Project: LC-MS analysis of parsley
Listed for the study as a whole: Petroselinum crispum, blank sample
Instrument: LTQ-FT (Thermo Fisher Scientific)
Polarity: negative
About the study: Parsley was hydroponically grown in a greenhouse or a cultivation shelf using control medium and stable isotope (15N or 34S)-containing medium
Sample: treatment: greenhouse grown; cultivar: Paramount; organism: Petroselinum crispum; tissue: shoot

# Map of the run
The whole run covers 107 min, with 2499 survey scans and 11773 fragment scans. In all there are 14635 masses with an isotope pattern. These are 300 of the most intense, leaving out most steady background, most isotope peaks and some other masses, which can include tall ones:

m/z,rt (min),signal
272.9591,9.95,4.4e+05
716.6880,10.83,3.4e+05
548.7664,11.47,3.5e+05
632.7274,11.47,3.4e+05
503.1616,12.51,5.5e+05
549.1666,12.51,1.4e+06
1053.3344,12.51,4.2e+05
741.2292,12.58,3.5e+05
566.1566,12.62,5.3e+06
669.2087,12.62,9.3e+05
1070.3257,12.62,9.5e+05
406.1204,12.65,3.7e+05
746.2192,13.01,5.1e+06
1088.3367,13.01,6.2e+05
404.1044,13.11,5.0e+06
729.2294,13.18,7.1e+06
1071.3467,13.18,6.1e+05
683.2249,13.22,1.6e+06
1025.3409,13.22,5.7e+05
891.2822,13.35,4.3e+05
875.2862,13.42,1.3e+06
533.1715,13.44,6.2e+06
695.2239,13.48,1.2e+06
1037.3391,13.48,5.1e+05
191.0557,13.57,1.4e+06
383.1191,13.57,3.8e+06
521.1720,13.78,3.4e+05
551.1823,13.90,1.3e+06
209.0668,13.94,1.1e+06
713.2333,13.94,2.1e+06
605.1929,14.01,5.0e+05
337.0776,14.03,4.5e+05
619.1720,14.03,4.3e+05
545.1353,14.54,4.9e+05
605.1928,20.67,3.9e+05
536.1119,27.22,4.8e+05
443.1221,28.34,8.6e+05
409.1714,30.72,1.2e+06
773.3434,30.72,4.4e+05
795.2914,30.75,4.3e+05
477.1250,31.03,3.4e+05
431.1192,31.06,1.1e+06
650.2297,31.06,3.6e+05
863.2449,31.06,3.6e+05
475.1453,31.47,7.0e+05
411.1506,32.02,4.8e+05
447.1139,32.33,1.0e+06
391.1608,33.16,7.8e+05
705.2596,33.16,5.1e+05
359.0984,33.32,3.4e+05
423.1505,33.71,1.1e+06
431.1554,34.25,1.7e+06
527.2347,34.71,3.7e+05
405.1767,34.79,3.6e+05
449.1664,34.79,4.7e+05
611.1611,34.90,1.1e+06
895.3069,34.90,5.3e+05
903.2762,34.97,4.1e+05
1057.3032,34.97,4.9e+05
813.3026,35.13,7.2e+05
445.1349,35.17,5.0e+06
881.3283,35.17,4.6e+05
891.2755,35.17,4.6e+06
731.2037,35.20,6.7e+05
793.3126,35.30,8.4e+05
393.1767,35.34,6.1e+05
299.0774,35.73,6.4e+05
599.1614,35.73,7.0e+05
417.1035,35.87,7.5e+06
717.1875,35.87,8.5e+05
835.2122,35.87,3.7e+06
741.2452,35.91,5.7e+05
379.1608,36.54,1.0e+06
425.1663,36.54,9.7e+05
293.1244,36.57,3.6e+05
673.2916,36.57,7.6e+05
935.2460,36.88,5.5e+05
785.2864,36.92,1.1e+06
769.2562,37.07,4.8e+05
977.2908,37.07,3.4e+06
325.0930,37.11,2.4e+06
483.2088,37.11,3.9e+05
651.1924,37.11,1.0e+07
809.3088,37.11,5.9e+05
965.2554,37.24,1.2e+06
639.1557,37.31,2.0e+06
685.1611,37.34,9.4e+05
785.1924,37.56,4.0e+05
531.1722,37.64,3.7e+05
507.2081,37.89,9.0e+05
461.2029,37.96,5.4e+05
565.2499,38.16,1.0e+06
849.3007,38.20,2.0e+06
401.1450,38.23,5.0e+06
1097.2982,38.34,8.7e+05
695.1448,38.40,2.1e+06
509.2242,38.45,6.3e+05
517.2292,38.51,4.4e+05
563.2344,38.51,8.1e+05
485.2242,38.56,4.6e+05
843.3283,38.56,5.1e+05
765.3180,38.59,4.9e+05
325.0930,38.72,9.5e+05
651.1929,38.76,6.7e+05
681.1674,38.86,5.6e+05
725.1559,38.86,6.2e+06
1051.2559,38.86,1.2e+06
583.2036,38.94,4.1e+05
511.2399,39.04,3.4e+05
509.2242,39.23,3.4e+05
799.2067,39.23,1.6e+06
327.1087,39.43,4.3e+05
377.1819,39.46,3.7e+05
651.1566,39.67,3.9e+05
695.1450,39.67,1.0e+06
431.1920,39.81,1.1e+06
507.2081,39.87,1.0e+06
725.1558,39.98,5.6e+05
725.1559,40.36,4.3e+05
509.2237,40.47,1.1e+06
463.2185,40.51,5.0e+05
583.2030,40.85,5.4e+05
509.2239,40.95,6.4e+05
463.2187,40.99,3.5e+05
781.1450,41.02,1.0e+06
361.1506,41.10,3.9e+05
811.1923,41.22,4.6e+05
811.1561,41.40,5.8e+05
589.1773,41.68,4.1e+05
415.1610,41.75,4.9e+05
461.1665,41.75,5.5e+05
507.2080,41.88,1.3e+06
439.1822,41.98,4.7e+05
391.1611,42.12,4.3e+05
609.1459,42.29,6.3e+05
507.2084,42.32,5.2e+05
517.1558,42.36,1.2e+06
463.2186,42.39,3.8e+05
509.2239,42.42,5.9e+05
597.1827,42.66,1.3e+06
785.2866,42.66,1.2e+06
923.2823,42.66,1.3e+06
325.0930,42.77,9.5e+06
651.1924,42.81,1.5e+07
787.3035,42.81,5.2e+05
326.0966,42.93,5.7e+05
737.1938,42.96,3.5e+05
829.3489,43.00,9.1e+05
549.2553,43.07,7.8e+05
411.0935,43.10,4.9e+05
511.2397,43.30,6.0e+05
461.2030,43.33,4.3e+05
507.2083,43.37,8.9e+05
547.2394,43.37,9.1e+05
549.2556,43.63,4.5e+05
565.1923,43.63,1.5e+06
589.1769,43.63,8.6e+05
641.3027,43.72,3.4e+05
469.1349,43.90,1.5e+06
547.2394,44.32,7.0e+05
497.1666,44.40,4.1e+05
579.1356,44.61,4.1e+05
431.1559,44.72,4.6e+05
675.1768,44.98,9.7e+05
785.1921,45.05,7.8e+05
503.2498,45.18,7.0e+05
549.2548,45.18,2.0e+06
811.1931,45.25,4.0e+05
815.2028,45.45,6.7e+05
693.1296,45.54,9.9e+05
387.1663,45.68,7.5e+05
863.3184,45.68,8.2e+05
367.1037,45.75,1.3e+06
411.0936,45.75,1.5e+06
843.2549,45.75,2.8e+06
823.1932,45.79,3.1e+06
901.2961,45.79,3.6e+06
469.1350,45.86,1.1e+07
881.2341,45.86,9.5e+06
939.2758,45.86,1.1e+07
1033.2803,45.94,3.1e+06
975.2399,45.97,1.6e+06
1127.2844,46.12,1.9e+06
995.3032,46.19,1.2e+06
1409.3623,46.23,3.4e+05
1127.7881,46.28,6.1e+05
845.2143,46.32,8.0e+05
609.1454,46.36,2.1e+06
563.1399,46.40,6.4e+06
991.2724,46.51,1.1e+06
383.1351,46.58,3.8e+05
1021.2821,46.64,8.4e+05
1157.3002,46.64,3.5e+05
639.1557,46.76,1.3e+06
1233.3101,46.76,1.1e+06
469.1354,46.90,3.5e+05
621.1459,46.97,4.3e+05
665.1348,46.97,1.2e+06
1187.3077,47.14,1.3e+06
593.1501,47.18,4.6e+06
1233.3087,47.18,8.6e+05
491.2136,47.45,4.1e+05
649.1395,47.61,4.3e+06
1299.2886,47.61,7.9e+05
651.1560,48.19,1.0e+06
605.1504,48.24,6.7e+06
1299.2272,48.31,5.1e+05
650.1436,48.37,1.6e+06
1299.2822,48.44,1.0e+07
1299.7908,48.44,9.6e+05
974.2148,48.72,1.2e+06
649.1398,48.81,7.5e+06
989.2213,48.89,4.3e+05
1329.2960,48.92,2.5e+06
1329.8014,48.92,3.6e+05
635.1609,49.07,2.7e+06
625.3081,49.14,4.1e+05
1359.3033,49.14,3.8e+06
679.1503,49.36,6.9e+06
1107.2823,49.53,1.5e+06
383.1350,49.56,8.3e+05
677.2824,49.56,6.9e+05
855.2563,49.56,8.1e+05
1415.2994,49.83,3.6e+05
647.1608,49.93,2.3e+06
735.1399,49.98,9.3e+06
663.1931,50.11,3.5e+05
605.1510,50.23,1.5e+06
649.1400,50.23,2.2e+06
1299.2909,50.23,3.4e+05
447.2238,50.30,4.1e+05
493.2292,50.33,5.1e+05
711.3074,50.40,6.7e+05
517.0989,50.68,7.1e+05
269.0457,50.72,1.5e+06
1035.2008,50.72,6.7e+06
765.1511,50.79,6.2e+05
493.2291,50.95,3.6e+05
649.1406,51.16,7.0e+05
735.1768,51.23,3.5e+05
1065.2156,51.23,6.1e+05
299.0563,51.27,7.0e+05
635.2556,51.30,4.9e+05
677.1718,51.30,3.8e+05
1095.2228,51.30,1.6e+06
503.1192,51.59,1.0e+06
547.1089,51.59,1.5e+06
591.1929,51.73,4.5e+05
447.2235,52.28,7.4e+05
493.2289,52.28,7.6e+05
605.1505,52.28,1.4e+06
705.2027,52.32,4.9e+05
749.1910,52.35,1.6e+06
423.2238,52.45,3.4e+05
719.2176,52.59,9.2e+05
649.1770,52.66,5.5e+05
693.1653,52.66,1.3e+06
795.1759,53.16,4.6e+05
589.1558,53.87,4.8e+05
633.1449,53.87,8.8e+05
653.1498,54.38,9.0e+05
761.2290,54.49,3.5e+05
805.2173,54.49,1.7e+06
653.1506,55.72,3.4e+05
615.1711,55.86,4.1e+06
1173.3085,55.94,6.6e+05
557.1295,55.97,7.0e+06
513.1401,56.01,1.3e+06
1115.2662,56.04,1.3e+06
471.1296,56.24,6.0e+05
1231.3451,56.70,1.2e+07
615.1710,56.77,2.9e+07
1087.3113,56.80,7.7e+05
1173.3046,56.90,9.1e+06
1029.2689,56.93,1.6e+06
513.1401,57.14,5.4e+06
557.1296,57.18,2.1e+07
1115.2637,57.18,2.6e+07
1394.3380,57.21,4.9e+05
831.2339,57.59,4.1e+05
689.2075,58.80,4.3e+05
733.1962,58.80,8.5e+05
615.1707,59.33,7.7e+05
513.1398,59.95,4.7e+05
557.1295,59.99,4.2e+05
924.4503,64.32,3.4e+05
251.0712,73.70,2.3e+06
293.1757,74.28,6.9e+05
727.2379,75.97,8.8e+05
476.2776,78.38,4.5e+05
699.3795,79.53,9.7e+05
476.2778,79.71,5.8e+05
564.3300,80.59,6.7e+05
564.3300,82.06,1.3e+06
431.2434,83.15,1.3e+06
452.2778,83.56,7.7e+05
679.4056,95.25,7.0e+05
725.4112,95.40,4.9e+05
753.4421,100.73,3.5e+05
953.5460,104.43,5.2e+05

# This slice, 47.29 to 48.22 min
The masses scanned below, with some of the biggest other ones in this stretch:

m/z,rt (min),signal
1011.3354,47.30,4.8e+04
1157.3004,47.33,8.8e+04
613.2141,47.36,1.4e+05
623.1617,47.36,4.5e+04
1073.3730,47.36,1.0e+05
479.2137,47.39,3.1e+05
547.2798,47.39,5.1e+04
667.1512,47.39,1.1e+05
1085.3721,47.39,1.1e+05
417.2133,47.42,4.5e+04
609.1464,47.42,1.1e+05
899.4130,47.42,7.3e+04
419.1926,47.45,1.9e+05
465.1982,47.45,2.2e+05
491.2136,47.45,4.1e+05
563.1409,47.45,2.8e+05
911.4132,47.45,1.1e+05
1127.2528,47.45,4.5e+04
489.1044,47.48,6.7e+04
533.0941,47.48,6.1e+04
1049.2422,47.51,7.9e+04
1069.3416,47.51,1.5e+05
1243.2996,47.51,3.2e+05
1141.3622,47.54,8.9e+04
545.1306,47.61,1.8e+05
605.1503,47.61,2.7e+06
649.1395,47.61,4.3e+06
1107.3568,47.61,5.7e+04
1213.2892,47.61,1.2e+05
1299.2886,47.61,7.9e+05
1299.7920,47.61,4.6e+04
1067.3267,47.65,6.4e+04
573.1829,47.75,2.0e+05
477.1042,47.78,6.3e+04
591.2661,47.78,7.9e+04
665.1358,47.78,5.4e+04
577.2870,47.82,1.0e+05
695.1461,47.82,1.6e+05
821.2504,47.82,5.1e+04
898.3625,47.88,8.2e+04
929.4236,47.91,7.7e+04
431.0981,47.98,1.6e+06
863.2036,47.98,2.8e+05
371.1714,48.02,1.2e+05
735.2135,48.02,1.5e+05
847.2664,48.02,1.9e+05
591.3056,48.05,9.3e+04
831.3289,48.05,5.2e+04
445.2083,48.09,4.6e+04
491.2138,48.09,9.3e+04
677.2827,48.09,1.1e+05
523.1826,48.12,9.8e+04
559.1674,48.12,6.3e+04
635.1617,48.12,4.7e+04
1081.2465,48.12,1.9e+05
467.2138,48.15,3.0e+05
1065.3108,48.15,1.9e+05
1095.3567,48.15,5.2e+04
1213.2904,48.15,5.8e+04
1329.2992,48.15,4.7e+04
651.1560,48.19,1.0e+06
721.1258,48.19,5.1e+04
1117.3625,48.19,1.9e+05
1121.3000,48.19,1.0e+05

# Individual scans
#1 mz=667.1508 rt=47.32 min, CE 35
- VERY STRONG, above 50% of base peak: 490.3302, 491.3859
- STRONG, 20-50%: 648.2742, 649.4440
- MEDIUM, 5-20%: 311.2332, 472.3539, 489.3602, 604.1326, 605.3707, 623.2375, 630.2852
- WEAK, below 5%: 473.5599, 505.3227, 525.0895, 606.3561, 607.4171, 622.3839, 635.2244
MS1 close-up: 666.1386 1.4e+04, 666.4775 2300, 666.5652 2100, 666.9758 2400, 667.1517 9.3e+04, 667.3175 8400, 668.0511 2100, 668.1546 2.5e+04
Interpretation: Ion formula probably C29H31O18-. Much of the strong signal is not assigned to this ion.

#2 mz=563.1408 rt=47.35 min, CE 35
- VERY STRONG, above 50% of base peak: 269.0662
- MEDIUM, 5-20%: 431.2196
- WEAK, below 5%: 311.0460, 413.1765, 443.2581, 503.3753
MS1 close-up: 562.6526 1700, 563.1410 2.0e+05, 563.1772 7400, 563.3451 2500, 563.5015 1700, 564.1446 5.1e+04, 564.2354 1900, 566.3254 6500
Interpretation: Ion formula probably C26H27O14-.
Peaks: 269.0662 C12H13O7-

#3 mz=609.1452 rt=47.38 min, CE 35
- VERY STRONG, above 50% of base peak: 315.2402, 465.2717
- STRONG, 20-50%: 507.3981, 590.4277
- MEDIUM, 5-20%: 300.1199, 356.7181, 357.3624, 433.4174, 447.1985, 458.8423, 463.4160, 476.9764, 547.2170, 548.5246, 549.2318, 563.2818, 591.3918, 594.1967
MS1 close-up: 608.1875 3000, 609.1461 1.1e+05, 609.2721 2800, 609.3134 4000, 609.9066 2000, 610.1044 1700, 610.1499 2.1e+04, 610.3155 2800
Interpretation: Ion formula probably C27H29O16-. Much of the strong signal is not assigned to this ion.

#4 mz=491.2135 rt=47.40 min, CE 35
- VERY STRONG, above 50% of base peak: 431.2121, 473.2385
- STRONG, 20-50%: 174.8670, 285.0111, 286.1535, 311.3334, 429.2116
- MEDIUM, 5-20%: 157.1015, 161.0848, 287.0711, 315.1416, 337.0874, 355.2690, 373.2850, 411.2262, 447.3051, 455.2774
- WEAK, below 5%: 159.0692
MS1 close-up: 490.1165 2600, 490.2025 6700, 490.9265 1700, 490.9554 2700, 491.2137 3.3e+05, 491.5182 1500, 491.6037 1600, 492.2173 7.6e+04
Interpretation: Ion formula probably C22H35O12-. This scan alone may not settle the call. Much of the strong signal is not assigned to this ion.

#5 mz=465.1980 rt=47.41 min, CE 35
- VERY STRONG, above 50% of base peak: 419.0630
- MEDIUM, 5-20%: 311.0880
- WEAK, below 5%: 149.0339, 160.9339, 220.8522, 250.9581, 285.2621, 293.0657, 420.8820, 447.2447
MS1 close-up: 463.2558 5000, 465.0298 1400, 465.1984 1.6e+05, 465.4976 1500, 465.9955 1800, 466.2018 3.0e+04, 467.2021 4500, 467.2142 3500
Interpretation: Ion formula probably C20H33O12-. This scan alone may not settle the call. Much of the strong signal is not assigned to this ion.

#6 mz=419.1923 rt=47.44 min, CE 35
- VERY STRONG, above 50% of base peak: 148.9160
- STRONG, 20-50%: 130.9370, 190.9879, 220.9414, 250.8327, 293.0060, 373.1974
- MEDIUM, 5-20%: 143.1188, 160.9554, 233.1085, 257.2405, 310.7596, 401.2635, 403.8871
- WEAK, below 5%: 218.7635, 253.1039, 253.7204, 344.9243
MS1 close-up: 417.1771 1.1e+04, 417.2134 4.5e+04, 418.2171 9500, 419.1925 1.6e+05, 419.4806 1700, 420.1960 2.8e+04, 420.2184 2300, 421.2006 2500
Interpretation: Ion formula probably C19H31O10-. This ion alone may not settle the call. Much of the strong signal is not assigned to this ion.

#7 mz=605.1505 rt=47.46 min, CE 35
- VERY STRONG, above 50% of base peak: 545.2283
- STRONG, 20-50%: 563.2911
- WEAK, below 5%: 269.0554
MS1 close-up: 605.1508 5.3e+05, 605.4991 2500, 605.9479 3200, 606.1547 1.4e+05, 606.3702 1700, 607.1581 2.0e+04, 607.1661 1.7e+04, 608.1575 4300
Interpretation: Ion formula probably C28H29O15-. This scan alone may not settle the call. Much of the strong signal is not assigned to this ion.

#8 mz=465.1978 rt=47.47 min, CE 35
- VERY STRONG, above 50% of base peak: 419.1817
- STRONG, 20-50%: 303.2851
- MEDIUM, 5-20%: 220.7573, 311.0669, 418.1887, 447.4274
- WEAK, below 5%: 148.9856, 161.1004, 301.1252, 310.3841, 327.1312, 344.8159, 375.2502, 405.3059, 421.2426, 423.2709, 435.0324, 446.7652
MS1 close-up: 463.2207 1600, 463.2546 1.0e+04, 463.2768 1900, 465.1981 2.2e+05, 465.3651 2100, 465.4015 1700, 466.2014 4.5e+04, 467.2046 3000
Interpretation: Ion formula probably C20H33O12-. This scan alone may not settle the call. Much of the strong signal is not assigned to this ion.

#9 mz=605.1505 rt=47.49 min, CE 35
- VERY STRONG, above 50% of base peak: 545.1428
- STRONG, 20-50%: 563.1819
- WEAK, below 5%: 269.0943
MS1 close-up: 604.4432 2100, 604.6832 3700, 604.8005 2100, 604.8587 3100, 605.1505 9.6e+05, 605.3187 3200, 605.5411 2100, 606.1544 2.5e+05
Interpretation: Ion formula probably C28H29O15-. This scan alone may not settle the call. Much of the strong signal is not assigned to this ion.

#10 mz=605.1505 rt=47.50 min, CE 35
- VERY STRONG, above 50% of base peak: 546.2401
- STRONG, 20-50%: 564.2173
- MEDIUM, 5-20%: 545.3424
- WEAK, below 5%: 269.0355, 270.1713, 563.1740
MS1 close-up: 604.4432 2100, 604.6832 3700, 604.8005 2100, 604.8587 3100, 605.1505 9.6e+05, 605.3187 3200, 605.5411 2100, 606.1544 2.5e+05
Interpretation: Ion formula probably C28H29O15-. This scan alone may not settle the call. Much of the strong signal is not assigned to this ion.

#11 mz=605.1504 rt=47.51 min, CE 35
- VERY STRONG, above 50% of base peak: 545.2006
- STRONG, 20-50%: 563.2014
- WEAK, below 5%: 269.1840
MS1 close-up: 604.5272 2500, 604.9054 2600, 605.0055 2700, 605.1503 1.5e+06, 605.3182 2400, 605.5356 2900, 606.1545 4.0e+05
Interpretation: Ion formula probably C28H29O15-. This scan alone may not settle the call. Much of the strong signal is not assigned to this ion.

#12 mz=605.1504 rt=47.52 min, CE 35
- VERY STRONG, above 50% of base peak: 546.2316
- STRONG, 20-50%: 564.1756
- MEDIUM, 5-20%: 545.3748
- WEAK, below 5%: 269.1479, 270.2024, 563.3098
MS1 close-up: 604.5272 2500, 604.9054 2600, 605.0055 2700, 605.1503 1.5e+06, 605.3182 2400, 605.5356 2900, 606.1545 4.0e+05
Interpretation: Ion formula probably C28H29O15-. This scan alone may not settle the call. Much of the strong signal is not assigned to this ion.

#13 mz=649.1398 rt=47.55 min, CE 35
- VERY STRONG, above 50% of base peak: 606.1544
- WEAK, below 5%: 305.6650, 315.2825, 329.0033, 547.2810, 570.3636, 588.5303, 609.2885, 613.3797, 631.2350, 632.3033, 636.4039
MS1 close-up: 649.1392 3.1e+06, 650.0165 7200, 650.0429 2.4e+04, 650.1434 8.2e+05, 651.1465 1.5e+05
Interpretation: Ion formula probably C29H29O17-. This ion alone may not settle the call. Much of the strong signal is not assigned to this ion.

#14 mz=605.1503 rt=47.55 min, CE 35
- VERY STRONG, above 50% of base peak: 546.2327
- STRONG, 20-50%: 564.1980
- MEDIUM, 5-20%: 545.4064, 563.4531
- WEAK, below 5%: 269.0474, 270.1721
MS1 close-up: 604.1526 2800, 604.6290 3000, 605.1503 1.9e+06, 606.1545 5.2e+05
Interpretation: Ion formula probably C28H29O15-. This scan alone may not settle the call. Much of the strong signal is not assigned to this ion.

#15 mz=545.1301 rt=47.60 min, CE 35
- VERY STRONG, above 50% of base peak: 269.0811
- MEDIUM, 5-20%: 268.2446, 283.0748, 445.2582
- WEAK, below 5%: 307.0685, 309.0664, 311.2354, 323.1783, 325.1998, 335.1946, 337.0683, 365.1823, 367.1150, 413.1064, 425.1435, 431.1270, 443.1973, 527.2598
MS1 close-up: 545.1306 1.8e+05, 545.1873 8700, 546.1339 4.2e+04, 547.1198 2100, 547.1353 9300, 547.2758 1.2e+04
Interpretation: Ion formula probably C26H25O13-. This ion alone may not settle the call.
Peaks: 269.0811 C16H13O4-

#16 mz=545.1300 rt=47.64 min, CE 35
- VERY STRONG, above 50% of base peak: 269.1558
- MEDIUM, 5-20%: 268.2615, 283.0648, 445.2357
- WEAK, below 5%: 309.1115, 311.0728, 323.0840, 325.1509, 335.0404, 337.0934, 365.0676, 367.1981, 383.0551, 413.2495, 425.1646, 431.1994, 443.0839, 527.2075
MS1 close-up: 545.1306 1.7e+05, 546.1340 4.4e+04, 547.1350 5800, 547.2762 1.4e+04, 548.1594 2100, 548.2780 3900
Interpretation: Ion formula probably C26H25O13-. This ion alone may not settle the call.
Peaks: 269.1558 C18H21O2-

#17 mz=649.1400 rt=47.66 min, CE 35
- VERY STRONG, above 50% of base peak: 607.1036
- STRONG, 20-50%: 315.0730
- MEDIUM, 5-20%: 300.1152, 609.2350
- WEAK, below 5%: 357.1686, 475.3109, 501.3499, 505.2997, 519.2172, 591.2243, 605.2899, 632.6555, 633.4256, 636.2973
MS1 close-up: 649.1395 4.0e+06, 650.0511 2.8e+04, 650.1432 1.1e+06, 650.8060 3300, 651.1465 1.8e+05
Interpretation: Ion formula probably C29H29O17-. This ion alone may not settle the call. Much of the strong signal is not assigned to this ion.

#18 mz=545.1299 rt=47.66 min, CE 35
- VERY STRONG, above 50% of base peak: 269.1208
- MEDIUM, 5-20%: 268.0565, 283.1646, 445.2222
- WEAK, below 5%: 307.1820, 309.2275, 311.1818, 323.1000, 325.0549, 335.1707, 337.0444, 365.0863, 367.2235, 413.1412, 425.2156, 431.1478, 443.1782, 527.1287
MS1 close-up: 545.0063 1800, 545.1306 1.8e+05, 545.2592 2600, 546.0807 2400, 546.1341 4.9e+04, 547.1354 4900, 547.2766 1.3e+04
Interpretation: Ion formula probably C26H25O13-. This ion alone may not settle the call.

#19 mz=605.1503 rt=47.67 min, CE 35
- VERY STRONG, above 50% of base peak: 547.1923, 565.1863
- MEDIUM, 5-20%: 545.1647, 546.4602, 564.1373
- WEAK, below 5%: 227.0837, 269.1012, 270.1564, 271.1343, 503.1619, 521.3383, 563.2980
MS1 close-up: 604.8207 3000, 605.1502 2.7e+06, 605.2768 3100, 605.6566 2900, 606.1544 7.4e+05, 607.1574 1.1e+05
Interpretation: Ion formula probably C28H29O15-. This scan alone may not settle the call. Much of the strong signal is not assigned to this ion.

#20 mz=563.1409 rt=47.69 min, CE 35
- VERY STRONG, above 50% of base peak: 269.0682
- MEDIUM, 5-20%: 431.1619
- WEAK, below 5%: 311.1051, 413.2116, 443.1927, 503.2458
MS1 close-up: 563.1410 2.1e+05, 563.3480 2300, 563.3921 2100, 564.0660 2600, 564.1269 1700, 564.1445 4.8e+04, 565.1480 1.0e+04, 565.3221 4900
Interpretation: Ion formula probably C26H27O14-. This scan alone may not settle the call.

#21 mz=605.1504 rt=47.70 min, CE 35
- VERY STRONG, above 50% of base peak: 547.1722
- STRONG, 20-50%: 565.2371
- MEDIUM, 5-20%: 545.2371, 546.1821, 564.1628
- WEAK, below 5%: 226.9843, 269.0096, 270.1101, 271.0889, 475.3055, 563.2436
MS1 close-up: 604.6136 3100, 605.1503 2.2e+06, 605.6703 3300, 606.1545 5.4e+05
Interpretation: Ion formula probably C28H29O15-. This scan alone may not settle the call. Much of the strong signal is not assigned to this ion.

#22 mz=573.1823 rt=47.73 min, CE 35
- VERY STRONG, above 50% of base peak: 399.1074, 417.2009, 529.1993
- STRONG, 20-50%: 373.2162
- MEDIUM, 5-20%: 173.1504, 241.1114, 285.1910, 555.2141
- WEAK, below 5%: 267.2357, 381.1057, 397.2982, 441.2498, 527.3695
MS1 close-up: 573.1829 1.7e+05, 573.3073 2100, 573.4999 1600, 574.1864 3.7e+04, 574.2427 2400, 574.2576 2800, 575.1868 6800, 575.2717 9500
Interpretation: No formula scored well. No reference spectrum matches.

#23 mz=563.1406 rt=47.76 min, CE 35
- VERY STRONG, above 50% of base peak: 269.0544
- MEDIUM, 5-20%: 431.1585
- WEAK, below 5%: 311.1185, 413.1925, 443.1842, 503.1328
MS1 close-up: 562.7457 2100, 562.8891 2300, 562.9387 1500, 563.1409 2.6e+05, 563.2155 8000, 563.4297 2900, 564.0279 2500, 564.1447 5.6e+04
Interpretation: Ion formula probably C26H27O14-. This ion alone may not settle the call. Much of the strong signal is not assigned to this ion.

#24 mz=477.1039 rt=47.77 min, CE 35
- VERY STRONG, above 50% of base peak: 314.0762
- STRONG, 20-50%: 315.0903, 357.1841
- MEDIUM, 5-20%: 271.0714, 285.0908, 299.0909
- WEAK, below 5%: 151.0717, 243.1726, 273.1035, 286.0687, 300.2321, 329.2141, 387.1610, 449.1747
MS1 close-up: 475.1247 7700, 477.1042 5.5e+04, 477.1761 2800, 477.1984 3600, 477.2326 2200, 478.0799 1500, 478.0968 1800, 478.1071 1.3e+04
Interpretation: Ion formula probably C22H21O12-. This scan alone may not settle the call. Much of the strong signal is not assigned to this ion.

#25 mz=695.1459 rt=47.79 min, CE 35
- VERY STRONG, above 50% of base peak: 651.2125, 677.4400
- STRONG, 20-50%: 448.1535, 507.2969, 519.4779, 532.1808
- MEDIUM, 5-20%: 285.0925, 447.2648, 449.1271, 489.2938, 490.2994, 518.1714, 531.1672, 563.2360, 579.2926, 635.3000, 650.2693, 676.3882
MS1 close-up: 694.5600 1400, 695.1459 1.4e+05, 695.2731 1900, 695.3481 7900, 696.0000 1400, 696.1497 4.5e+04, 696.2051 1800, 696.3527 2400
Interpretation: Ion formula probably C30H31O19-. This scan alone may not settle the call. Much of the strong signal is not assigned to this ion.

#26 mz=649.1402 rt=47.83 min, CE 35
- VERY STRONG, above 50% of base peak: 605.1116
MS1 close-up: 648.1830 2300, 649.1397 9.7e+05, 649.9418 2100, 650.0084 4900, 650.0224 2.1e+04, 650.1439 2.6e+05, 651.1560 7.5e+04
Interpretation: Ion formula probably C29H29O17-. This ion alone may not settle the call.

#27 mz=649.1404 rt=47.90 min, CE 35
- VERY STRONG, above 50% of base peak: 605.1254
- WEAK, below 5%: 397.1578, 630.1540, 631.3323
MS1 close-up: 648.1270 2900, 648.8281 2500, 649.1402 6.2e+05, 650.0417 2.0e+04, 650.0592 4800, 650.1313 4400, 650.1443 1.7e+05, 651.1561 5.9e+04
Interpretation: Ion formula probably C29H29O17-. This ion alone may not settle the call. Much of the strong signal is not assigned to this ion.

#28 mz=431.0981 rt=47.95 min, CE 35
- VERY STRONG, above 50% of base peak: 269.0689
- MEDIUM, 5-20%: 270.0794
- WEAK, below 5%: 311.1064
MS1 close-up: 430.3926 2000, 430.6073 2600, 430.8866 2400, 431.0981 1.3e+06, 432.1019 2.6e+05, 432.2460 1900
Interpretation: Ion formula C21H19O10-; adduct and structure open. This scan alone may not settle the call.

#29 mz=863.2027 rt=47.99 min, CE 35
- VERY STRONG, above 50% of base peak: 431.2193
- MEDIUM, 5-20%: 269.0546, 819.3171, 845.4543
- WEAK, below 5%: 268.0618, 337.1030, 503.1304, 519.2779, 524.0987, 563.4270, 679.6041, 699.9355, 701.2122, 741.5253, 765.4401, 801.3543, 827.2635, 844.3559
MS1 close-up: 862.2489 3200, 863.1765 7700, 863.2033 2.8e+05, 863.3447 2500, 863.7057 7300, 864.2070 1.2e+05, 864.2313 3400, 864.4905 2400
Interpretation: Ion formula probably C42H39O20-. This scan alone may not settle the call.

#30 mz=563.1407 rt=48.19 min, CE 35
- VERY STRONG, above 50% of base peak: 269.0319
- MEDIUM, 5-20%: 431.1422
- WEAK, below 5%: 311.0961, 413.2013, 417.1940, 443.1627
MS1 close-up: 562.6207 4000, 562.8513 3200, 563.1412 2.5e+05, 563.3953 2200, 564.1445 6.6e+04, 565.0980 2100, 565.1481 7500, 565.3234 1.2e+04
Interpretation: Ion formula C26H27O14-; adduct and structure open. This scan alone may not settle the call.

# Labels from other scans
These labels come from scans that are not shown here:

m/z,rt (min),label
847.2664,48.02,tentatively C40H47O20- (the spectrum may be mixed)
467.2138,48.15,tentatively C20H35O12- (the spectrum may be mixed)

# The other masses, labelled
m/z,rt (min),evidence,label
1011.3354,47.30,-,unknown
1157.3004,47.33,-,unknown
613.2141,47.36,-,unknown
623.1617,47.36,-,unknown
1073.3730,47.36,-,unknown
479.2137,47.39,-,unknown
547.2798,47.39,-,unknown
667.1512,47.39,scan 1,tentatively C29H31O18- (the spectrum may be mixed)
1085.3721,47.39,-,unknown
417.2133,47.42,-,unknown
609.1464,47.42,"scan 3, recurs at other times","tentatively C27H29O16- (the spectrum may be mixed) (perhaps background, or a peak's tail)"
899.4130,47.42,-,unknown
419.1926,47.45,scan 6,tentatively C19H31O10- (the spectrum may be mixed)
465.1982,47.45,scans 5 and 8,tentatively C20H33O12- (the spectrum may be mixed)
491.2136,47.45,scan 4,tentatively C22H35O12- (the spectrum may be mixed)
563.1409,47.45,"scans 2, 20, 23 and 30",tentatively C26H27O14-
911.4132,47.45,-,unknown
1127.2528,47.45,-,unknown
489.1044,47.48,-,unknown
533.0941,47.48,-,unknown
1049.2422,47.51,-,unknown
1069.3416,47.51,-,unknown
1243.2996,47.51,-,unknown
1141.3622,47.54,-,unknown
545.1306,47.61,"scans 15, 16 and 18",tentatively C26H25O13-
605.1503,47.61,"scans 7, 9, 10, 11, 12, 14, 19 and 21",tentatively C28H29O15- (the spectrum may be mixed)
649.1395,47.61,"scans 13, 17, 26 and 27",tentatively C29H29O17- (the spectrum may be mixed)
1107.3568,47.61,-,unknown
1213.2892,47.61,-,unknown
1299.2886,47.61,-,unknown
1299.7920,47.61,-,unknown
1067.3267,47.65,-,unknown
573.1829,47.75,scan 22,unknown
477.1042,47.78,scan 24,tentatively C22H21O12- (the spectrum may be mixed)
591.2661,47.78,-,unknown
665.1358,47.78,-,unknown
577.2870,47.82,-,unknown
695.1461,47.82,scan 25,tentatively C30H31O19- (the spectrum may be mixed)
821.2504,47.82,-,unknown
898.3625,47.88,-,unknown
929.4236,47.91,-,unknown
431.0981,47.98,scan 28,probably C21H19O10-
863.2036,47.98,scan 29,tentatively C42H39O20-
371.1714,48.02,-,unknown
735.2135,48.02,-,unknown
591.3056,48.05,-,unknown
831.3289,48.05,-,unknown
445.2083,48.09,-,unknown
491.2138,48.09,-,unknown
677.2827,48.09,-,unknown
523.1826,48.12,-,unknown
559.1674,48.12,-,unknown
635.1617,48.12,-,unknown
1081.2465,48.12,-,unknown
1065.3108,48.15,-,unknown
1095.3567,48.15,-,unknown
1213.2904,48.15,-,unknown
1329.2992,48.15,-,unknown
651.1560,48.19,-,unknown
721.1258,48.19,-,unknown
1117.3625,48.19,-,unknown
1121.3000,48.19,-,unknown